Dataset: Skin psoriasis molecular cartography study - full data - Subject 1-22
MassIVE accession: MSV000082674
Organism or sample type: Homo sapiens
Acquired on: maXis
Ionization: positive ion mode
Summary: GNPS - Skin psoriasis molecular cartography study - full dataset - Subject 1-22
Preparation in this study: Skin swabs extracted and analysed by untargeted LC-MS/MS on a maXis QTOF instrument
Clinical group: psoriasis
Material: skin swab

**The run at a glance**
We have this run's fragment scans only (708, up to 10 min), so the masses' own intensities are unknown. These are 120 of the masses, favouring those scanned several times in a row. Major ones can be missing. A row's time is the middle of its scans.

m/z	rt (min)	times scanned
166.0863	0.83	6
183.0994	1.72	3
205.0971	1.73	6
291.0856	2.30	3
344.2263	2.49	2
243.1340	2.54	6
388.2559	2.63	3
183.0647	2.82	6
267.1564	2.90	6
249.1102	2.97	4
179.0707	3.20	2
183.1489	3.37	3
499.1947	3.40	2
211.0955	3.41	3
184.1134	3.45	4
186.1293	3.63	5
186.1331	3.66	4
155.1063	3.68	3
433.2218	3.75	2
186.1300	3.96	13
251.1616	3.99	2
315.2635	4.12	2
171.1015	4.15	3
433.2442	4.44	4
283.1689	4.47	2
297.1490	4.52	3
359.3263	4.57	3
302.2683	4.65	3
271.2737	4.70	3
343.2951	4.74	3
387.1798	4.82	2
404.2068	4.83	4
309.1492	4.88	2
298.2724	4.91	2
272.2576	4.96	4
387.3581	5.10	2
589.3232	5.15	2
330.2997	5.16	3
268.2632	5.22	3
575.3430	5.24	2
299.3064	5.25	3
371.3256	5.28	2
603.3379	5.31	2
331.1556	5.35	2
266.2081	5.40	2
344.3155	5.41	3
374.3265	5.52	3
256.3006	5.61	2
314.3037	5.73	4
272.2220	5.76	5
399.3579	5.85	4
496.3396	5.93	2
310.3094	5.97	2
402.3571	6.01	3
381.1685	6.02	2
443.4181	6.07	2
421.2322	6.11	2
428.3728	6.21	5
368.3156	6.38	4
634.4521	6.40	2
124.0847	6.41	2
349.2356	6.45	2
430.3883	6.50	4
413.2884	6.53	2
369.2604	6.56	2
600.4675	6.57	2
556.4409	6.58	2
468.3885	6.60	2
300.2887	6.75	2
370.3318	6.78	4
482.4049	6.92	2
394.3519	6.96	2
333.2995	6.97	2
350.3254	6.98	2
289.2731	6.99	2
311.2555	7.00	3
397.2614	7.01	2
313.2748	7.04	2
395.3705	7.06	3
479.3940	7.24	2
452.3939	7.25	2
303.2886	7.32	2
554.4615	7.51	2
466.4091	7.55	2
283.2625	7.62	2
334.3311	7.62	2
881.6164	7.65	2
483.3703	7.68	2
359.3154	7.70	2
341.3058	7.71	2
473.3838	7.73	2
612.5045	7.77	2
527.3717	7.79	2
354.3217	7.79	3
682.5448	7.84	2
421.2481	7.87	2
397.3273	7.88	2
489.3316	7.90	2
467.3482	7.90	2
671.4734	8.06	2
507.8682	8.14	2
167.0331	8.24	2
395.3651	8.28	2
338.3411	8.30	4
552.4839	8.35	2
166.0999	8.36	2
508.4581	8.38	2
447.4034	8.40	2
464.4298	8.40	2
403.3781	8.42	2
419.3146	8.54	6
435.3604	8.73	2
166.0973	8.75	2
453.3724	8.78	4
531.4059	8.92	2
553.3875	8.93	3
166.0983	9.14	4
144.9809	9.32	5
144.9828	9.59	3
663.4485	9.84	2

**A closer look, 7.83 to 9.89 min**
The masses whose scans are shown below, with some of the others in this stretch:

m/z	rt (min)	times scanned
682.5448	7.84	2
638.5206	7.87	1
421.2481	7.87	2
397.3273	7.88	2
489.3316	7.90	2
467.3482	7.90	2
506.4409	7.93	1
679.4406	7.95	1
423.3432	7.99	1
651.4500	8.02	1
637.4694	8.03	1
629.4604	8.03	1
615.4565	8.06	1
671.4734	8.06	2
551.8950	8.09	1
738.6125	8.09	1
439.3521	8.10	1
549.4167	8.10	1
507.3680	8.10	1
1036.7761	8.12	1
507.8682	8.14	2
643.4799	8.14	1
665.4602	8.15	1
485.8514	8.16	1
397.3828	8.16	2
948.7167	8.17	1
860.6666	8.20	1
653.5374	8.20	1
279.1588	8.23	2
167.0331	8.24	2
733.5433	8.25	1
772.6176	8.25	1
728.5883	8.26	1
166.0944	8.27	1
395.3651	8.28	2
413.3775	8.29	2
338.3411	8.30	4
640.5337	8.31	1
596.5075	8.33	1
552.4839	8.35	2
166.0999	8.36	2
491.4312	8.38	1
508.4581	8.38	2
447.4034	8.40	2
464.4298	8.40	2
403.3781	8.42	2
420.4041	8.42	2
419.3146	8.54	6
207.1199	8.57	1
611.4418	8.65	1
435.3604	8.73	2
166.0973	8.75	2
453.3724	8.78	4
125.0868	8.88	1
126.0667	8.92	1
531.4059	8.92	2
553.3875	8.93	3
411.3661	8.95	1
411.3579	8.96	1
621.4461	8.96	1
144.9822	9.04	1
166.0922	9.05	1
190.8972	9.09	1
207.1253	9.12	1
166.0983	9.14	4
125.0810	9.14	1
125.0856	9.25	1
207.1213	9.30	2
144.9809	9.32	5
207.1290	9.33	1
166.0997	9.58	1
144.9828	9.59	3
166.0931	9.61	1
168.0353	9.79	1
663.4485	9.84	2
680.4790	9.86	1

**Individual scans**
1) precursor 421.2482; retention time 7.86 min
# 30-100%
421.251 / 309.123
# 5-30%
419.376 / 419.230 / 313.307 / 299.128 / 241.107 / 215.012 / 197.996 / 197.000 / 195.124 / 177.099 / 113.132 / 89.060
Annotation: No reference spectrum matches. No confident formula. Low-mass fragments fit 113.132 C8H17+, 89.060 C4H9O2+.

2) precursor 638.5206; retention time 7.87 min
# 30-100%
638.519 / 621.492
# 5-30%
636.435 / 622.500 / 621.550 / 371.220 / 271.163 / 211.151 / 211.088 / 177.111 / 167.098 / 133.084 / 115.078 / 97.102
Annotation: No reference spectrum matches. No confident formula. Neutral losses: NH3 to 621.492. Low-mass fragments fit 97.102 C7H13+.

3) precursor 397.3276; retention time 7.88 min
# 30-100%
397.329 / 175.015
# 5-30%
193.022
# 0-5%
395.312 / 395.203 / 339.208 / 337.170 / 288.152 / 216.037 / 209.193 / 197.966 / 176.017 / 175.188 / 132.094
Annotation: Composition C22H46NaO4+; not identified further. Another ion of the same compound would help confirm this.

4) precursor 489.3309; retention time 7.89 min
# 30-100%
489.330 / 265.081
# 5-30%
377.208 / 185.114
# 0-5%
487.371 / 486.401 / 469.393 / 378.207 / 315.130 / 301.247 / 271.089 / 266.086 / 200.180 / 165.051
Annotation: Ion formula probably C24H51NaO6P+. Confidence 0.67.
Peak assignments: 185.114: C8H18NaO3+; 265.081: C8H19NaO6P+; 377.208: C16H35NaO6P+; 489.330: C24H51NaO6P+ (precursor)

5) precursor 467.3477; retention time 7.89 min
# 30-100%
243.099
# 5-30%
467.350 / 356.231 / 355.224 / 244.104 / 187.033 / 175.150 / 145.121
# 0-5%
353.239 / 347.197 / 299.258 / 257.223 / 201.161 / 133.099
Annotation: Ion formula probably C31H47O3+. A better scan would help confirm this. Much of the strong signal is not assigned to this ion.

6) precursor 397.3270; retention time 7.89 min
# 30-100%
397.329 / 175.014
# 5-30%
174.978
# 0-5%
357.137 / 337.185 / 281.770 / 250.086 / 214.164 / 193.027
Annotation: Ion formula probably C22H46NaO4+. Another ion of the same compound would help confirm this.

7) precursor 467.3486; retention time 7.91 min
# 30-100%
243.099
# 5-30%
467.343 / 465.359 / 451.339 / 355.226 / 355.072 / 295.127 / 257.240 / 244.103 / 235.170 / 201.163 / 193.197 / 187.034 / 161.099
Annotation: Ion formula probably C31H47O3+. A better scan would help confirm this. Much of the strong signal is not assigned to this ion.

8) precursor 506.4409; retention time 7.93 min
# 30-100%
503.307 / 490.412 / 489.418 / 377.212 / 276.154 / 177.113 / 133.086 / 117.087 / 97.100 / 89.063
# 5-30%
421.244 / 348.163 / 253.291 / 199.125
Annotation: Ion formula probably C28H60NO6+.

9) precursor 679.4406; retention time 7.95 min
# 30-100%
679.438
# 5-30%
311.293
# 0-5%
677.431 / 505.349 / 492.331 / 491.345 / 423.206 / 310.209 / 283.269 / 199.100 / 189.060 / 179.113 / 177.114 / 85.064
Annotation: Composition C36H64NaO10+; not identified further. A better scan would help confirm this.

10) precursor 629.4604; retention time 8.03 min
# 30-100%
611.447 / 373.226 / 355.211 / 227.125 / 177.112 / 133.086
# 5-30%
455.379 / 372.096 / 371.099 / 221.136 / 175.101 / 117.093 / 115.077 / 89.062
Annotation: Ion formula probably C35H65O9+. A better scan would help confirm this.

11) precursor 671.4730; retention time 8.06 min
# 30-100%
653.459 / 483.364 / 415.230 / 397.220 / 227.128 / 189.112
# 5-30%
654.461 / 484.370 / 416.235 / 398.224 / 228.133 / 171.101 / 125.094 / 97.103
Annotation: Ion formula probably C37H67O10+.
Peak assignments: 171.101: C9H15O3+; 189.112: C9H17O4+; 227.128: C12H19O4+; 397.220: C21H33O7+; 415.230: C21H35O8+; 483.364: C28H51O6+; 653.459: C37H65O9+ loss of H2O

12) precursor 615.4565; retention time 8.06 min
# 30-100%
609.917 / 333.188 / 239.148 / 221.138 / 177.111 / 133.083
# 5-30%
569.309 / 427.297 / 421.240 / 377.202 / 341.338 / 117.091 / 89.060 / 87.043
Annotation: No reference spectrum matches. No confident formula. Low-mass fragments fit 89.060 C4H9O2+, 87.043 C4H7O2+.

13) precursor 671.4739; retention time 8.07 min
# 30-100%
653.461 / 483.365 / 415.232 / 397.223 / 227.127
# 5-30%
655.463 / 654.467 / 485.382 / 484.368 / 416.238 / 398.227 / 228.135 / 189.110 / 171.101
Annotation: Ion formula probably C37H67O10+.
Peak assignments: 171.101: C9H15O3+; 189.110: C9H17O4+; 227.127: C12H19O4+; 397.223: C21H33O7+; 415.232: C21H35O8+; 483.365: C28H51O6+; 485.382: C28H53O6+; 653.461: C37H65O9+ loss of H2O

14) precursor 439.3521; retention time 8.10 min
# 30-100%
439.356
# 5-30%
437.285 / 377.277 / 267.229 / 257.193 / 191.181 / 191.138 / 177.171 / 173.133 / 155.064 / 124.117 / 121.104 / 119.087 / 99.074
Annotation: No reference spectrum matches. No confident formula. Low-mass fragments fit 173.133 C13H17+.

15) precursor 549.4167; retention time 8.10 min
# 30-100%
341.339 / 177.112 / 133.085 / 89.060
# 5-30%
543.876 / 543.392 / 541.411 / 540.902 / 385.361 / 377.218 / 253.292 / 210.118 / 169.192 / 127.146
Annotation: Ion formula probably C33H57O6+. A better scan would help confirm this. Much of the strong signal is not assigned to this ion.

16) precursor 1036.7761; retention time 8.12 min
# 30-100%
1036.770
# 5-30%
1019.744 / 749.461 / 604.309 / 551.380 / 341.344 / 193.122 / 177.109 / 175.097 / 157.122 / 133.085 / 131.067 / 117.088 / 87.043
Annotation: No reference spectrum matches. No confident formula. Neutral losses: NH3 to 1019.744. Low-mass fragments fit 87.043 C4H7O2+.

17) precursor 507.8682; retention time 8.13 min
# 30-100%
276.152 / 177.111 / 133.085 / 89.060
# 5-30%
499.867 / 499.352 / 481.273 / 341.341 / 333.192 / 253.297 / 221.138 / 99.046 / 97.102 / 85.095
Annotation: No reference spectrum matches. No confident formula. Low-mass fragments fit 97.102 C7H13+, 89.060 C4H9O2+.

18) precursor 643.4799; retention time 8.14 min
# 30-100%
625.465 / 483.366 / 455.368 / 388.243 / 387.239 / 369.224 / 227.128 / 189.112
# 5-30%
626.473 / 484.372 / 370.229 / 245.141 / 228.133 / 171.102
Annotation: C36H67O9+; most likely C36H66O9 as [M+H]+. No structure assigned. Confidence 0.93.
Peak assignments: 171.102: C9H15O3+; 189.112: C9H17O4+; 227.128: C12H19O4+; 387.239: C20H35O7+; 483.366: C28H51O6+; 625.465: C36H65O8+ loss of H2O; 626.473: C36H66O8+•

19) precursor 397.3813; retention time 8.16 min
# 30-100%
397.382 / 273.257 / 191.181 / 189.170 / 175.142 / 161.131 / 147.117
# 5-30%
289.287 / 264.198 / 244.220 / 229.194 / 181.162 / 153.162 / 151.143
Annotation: Ion formula probably C29H49+. A better scan would help confirm this.

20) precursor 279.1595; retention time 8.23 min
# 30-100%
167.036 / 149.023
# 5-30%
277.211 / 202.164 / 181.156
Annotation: C16H23O4+; most likely C16H22O4 as [M+H]+. No structure assigned. Confidence 0.92. Likely class: Benzene and substituted derivatives.
Peak assignments: 149.023: C8H5O3+
Chance of each structure for C16H22O4 [M+H]+: Octyl hydrogen phthalate, CCCCCCCCOC(=O)c1ccccc1C(=O)O 0.28; Diisobutyl phthalate, CC(C)COC(=O)c1ccccc1C(=O)OCC(C)C 0.07; MEHP, CCCCC(CC)COC(=O)c1ccccc1C(=O)O 0.04; 2-Methyl butyl propyl phthalate, CCCOC(=O)c1ccccc1C(=O)OCC(C)CC 0.03; not listed 0.58

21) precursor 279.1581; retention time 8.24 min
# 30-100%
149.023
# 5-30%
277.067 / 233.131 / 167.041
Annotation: C16H23O4+; most likely C16H22O4 as [M+H]+. No structure assigned. Confidence 0.84. Likely class: Benzene and substituted derivatives.
Peak assignments: 149.023: C8H5O3+

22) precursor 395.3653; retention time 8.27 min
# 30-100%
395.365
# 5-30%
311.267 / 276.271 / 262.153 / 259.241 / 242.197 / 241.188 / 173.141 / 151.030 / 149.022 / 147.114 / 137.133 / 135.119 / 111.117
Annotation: Ion formula probably C29H47+. A better scan would help confirm this.

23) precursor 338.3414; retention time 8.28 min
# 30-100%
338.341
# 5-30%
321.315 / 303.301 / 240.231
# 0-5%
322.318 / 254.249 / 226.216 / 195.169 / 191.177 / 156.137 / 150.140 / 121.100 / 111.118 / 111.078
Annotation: Probably FA 22:1 amide, C22H43NO, as [M+H]+. Confidence 0.89.
Peak assignments: 121.100: C9H13+; 156.137: C9H18NO+; 226.216: C14H28NO+; 240.231: C15H30NO+ loss of C7H14; 254.249: C16H32NO+ loss of C6H12; 321.315: C22H41O+ loss of NH3; 338.341: C22H44NO+ (precursor)

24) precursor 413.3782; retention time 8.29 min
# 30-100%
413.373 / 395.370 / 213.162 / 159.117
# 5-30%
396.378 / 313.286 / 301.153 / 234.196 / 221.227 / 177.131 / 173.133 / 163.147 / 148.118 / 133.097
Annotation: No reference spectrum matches. No confident formula. Neutral losses: H2O to 395.370. Low-mass fragments fit 173.133 C13H17+, 159.117 C12H15+, 133.097 C5H13N2O2+.

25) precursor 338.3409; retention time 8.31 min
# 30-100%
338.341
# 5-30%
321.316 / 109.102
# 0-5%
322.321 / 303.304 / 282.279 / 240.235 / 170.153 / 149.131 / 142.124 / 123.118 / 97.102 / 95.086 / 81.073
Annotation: Tentatively the lipid FA 22:1 amide (C22H43NO, [M+H]+). Confidence 0.61.
Peak assignments: 95.086: C7H11+; 97.102: C7H13+; 109.102: C8H13+; 123.118: C9H15+; 170.153: C10H20NO+; 282.279: C18H36NO+ loss of C4H8; 303.304: C22H39+ loss of H2O + NH3; 321.316: C22H41O+ loss of NH3; 338.341: C22H44NO+ (precursor)

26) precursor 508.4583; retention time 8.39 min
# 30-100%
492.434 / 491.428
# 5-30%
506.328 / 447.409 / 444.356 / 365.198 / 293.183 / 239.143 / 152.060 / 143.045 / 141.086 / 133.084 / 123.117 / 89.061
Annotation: Tentatively 2-[2-[2-[2-(2-octadecoxyethoxy)ethoxy]ethoxy]ethoxy]ethanol, CCCCCCCCCCCCCCCCCCOCCOCCOCCOCCOCCO or a related isomer (C28H58O6, [M+NH4]+). Confidence 0.50. Likely class: Organooxygen compounds. A better scan would help confirm this.
Peak assignments: 123.117: C9H15+; 491.428: C28H59O6+ loss of NH3
Chance of each structure for C28H58O6 [M+NH4]+: 2-[2-[2-[2-(2-octadecoxyethoxy)ethoxy]ethoxy]ethoxy]ethanol, CCCCCCCCCCCCCCCCCCOCCOCCOCCOCCOCCO 0.40; not listed 0.60

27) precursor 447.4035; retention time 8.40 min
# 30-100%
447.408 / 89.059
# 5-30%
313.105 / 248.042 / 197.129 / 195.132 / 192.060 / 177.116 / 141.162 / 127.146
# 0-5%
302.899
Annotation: Ion formula probably C26H55O5+.

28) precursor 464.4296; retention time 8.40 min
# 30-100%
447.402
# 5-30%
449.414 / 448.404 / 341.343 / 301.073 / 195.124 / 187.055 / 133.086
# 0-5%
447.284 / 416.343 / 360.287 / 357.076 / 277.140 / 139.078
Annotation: C26H58NO5+; most likely C26H54O5 as [M+NH4]+. No structure assigned. A better scan would help confirm this. Confidence 0.71.
Peak assignments: 447.402: C26H55O5+ loss of NH3
Chance of each structure for C26H54O5 [M+NH4]+: 2-[2-[2-(2-octadecoxyethoxy)ethoxy]ethoxy]ethanol, CCCCCCCCCCCCCCCCCCOCCOCCOCCOCCO 0.31; not listed 0.69

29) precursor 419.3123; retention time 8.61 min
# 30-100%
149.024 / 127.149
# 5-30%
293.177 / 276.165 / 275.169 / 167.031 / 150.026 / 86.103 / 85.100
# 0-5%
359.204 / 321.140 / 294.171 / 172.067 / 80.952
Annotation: C26H43O4+; most likely C26H42O4 as [M+H]+. No structure assigned. Confidence 0.90. Likely class: Benzene and substituted derivatives. A better scan would help confirm this.
Peak assignments: 85.100: C6H13+; 127.149: C9H19+; 149.024: C8H5O3+

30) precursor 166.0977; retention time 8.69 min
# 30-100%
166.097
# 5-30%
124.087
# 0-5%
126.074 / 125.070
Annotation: C8H12N3O+; most likely C8H11N3O as [M+H]+. No structure assigned. A better scan would help confirm this. Confidence 0.81.
Peak assignments: 124.087: C6H10N3+ loss of C2H2O; 125.070: C6H9N2O+ loss of C2H3N; 166.097: C8H12N3O+ (precursor)

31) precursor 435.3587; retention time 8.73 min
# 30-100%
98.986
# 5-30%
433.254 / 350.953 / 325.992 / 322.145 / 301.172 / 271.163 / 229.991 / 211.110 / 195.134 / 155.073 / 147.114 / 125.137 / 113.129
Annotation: Composition C24H52O4P+; not identified further. Much of the strong signal is not assigned to this ion.

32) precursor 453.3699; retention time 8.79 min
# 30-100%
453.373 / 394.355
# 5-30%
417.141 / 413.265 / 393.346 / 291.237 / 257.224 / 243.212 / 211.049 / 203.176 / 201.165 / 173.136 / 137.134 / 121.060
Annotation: Composition C31H49O2+; not identified further. A better scan would help confirm this.

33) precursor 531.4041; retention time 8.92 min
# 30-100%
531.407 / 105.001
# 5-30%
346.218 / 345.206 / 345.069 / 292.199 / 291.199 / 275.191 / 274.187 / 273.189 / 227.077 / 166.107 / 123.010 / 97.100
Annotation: Tentatively CCCCCCCCCCCCOC(=O)CCSCCC(=O)OCCCCCCC(O)CCCCC or a related isomer (C30H58O5S, [M+H]+). Confidence 0.65. Likely class: Carboxylic acids and derivatives.
Peak assignments: 97.100: C7H13+; 105.001: C3H5O2S+; 123.010: C3H7O3S+; 273.189: C15H29O2S+; 291.199: C15H31O3S+; 531.407: C30H59O5S+ (precursor)
Chance of each structure for C30H58O5S [M+H]+: CCCCCCCCCCCCOC(=O)CCSCCC(=O)OCCCCCCC(O)CCCCC 0.22; Didodecyl 3,3'-sulphinylbispropionate, CCCCCCCCCCCCOC(=O)CC[S+]([O-])CCC(=O)OCCCCCCCCCCCC 0.11; not listed 0.67

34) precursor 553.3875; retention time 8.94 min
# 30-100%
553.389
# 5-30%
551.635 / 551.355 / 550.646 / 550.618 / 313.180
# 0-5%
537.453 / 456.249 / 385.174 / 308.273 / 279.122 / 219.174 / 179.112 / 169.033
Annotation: Appears at about the same time as scan 33, and the two masses fit one molecule, C30H58O5S, as [M+H]+ there and [M+Na]+ here. From this scan alone: Ion formula probably C33H54NaO5+. A better scan would help confirm this.

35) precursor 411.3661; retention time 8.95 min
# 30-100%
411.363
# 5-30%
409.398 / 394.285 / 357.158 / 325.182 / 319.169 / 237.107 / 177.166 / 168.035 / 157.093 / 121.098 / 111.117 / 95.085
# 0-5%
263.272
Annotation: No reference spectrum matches. No confident formula. Low-mass fragments fit 111.117 C8H15+.

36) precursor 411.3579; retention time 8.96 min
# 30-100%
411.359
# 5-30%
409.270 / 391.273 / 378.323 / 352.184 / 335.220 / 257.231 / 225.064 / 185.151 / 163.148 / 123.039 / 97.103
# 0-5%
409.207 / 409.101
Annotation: Ion formula probably C27H48NaO+. A better scan would help confirm this.

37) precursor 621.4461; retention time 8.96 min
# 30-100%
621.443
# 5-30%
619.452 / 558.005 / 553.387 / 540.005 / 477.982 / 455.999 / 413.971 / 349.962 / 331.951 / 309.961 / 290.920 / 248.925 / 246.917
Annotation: Ion formula probably C38H62NaO5+. Another ion of the same compound would help confirm this.

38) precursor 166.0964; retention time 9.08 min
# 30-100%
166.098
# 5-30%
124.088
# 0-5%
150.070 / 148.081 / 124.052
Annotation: C8H12N3O+; most likely C8H11N3O as [M+H]+. No structure assigned.

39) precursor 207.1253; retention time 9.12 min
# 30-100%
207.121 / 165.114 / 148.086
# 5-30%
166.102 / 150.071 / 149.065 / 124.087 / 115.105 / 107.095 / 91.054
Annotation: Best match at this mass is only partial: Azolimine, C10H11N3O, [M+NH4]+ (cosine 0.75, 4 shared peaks). Tentative formulas, best first: C10H15N4O+, score 0.13. Neutral losses: C2H2O to 165.114.

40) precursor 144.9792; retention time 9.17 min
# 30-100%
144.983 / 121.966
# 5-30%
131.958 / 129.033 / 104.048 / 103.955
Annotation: Reads as inorganic or metal-containing ion. Confidence 0.80.

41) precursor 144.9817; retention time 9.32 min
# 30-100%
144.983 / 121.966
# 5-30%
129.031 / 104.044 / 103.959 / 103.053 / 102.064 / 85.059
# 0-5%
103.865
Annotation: Reads as inorganic or metal-containing ion. Confidence 0.80.

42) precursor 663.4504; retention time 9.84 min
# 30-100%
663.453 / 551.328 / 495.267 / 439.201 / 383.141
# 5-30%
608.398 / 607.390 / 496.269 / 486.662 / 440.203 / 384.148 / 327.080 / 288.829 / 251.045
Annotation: Tentative: Tris(2,4-di-tert-butylphenyl)phosphate (C42H63O4P, [M+H]+), CC(C)(C)c1ccc(OP(=O)(Oc2ccc(C(C)(C)C)cc2C(C)(C)C)Oc2ccc(C(C)(C)C)cc2C(C)(C)C)c(C(C)(C)C)c1, or a close isomer. Belongs to Organic acids and derivatives > Organic phosphoric acids and derivatives.
Peak assignments: 383.141: C22H24O4P+; 439.201: C26H32O4P+; 495.267: C30H40O4P+; 551.328: C34H48O4P+; 607.390: C38H56O4P+ loss of C4H8; 608.398: C38H57O4P+•; 663.453: C42H64O4P+ (precursor)

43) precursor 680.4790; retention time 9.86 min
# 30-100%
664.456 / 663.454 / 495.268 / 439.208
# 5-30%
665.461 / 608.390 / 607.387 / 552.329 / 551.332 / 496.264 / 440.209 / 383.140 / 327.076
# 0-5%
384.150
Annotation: Appears at about the same time as scan 42, and together they fit one molecule, C42H63O4P, as [M+H]+ there and [M+NH4]+ here. Likely Tris(2,4-di-tert-butylphenyl)phosphate, CC(C)(C)c1ccc(OP(=O)(Oc2ccc(C(C)(C)C)cc2C(C)(C)C)Oc2ccc(C(C)(C)C)cc2C(C)(C)C)c(C(C)(C)C)c1 (C42H63O4P, [M+NH4]+). Confidence 0.76. Likely class: Organic phosphoric acids and derivatives.
Peak assignments: 327.076: C18H16O4P+; 383.140: C22H24O4P+; 495.268: C30H40O4P+; 496.264: C29H39NO4P+; 551.332: C34H48O4P+; 607.387: C38H56O4P+ loss of C4H11N; 608.390: C37H55NO4P+ loss of C5H12; 663.454: C42H64O4P+ loss of NH3
Chance of each structure for C42H63O4P [M+NH4]+: Tris(2,4-di-tert-butylphenyl)phosphate, CC(C)(C)c1ccc(OP(=O)(Oc2ccc(C(C)(C)C)cc2C(C)(C)C)Oc2ccc(C(C)(C)C)cc2C(C)(C)C)c(C(C)(C)C)c1 0.76; not listed 0.24

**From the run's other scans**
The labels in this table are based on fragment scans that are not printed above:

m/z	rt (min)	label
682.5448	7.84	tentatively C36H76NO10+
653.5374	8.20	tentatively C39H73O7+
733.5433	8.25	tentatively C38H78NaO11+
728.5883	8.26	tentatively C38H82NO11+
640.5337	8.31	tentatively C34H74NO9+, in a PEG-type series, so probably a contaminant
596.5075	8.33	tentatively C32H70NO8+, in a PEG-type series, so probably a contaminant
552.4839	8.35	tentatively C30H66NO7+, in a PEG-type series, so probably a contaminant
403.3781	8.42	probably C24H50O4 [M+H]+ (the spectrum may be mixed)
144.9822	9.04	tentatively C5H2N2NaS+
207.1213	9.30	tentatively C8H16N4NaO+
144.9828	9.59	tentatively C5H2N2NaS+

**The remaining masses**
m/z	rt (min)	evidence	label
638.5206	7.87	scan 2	unknown
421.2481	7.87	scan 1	unknown
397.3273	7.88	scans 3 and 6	probably C22H46NaO4+
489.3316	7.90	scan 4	tentatively C24H51NaO6P+
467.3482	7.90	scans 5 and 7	tentatively C31H47O3+ (the spectrum may be mixed)
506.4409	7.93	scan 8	tentatively C28H60NO6+
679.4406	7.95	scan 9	probably C36H64NaO10+
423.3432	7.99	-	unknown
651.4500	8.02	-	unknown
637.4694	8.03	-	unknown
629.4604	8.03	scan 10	tentatively C35H65O9+
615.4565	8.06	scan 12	unknown
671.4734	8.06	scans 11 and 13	tentatively C37H67O10+
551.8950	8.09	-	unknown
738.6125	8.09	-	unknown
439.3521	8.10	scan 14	unknown
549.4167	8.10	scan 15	tentatively C33H57O6+ (the spectrum may be mixed)
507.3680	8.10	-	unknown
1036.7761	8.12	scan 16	unknown
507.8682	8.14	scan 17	unknown
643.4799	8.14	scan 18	probably C36H66O9 [M+H]+
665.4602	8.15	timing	probably [M+Na]+ of the molecule that gives 643.4799 (C36H66O9)
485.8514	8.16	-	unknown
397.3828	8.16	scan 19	tentatively C29H49+
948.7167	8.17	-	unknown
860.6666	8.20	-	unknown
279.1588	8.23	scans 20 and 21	probably C16H22O4 [M+H]+
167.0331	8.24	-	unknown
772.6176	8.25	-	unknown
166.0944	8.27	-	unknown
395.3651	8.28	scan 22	tentatively C29H47+
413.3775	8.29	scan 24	unknown
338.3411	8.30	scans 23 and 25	likely FA 22:1 amide, C22H43NO [M+H]+, usually a lab contaminant
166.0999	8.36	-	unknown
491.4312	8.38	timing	probably [M+H]+ of the molecule that gives 508.4581 (C28H58O6), usually a lab contaminant
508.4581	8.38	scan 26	tentatively 2-[2-[2-[2-(2-octadecoxyethoxy)ethoxy]ethoxy]ethoxy]ethanol or an isomer, C28H58O6 [M+NH4]+, usually a lab contaminant
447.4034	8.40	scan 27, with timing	probably [M+H]+ of the molecule that gives 464.4298 (C26H54O5), in a PEG-type series, so probably a contaminant
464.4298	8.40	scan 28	probably C26H54O5 [M+NH4]+, in a PEG-type series, so probably a contaminant
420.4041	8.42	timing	probably [M+NH4]+ of the molecule that gives 403.3781 (C24H50O4)
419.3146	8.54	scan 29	probably C26H42O4 [M+H]+
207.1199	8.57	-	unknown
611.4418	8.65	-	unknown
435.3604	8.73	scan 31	probably C24H52O4P+ (the spectrum may be mixed)
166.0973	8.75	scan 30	probably C8H11N3O [M+H]+
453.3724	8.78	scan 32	probably C31H49O2+
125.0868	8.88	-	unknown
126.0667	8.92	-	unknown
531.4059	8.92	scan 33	tentatively CCCCCCCCCCCCOC(=O)CCSCCC(=O)OCCCCCCC(O)CCCCC or an isomer, C30H58O5S [M+H]+, usually a lab contaminant
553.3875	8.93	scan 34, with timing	tentatively C33H54NaO5+, though it may just be [M+Na]+ of the molecule that gives 531.4059 (tentatively CCCCCCCCCCCCOC(=O)CCSCCC(=O)OCCCCCCC(O)CCCCC or an isomer), usually a lab contaminant
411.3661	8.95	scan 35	unknown
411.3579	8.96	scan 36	tentatively C27H48NaO+
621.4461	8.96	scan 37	tentatively C38H62NaO5+
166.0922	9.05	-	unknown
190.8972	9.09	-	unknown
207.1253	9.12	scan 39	unknown
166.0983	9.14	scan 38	probably C8H11N3O [M+H]+
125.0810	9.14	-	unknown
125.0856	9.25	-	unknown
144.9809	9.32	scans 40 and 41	probably an inorganic or metal-containing ion
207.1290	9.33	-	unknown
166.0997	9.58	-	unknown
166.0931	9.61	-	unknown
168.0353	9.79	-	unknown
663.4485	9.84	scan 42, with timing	probably [M+H]+ of the molecule that gives 680.4790 (likely Tris(2,4-di-tert-butylphenyl)phosphate), usually a lab contaminant
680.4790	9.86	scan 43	likely Tris(2,4-di-tert-butylphenyl)phosphate, C42H63O4P [M+NH4]+, usually a lab contaminant

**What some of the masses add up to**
- At 8.14 min, 2 masses probably come from one molecule, C36H66O9: 643.4799 [M+H]+ and 665.4602 [M+Na]+.
- At 8.38 min, 2 masses probably come from one molecule, tentatively 2-[2-[2-[2-(2-octadecoxyethoxy)ethoxy]ethoxy]ethoxy]ethanol or an isomer (C28H58O6), usually a lab contaminant: 508.4581 [M+NH4]+ and 491.4312 [M+H]+.
- At 8.40 min, 2 masses probably come from one molecule, C26H54O5, in a PEG-type series, so probably a contaminant: 464.4298 [M+NH4]+ and 447.4034 [M+H]+.
- At 8.42 min, 2 masses probably come from one molecule, C24H50O4: 403.3781 [M+H]+ and 420.4041 [M+NH4]+.
- At 9.86 min, 2 masses probably come from one molecule, likely Tris(2,4-di-tert-butylphenyl)phosphate (C42H63O4P), usually a lab contaminant: 680.4790 [M+NH4]+ and 663.4485 [M+H]+.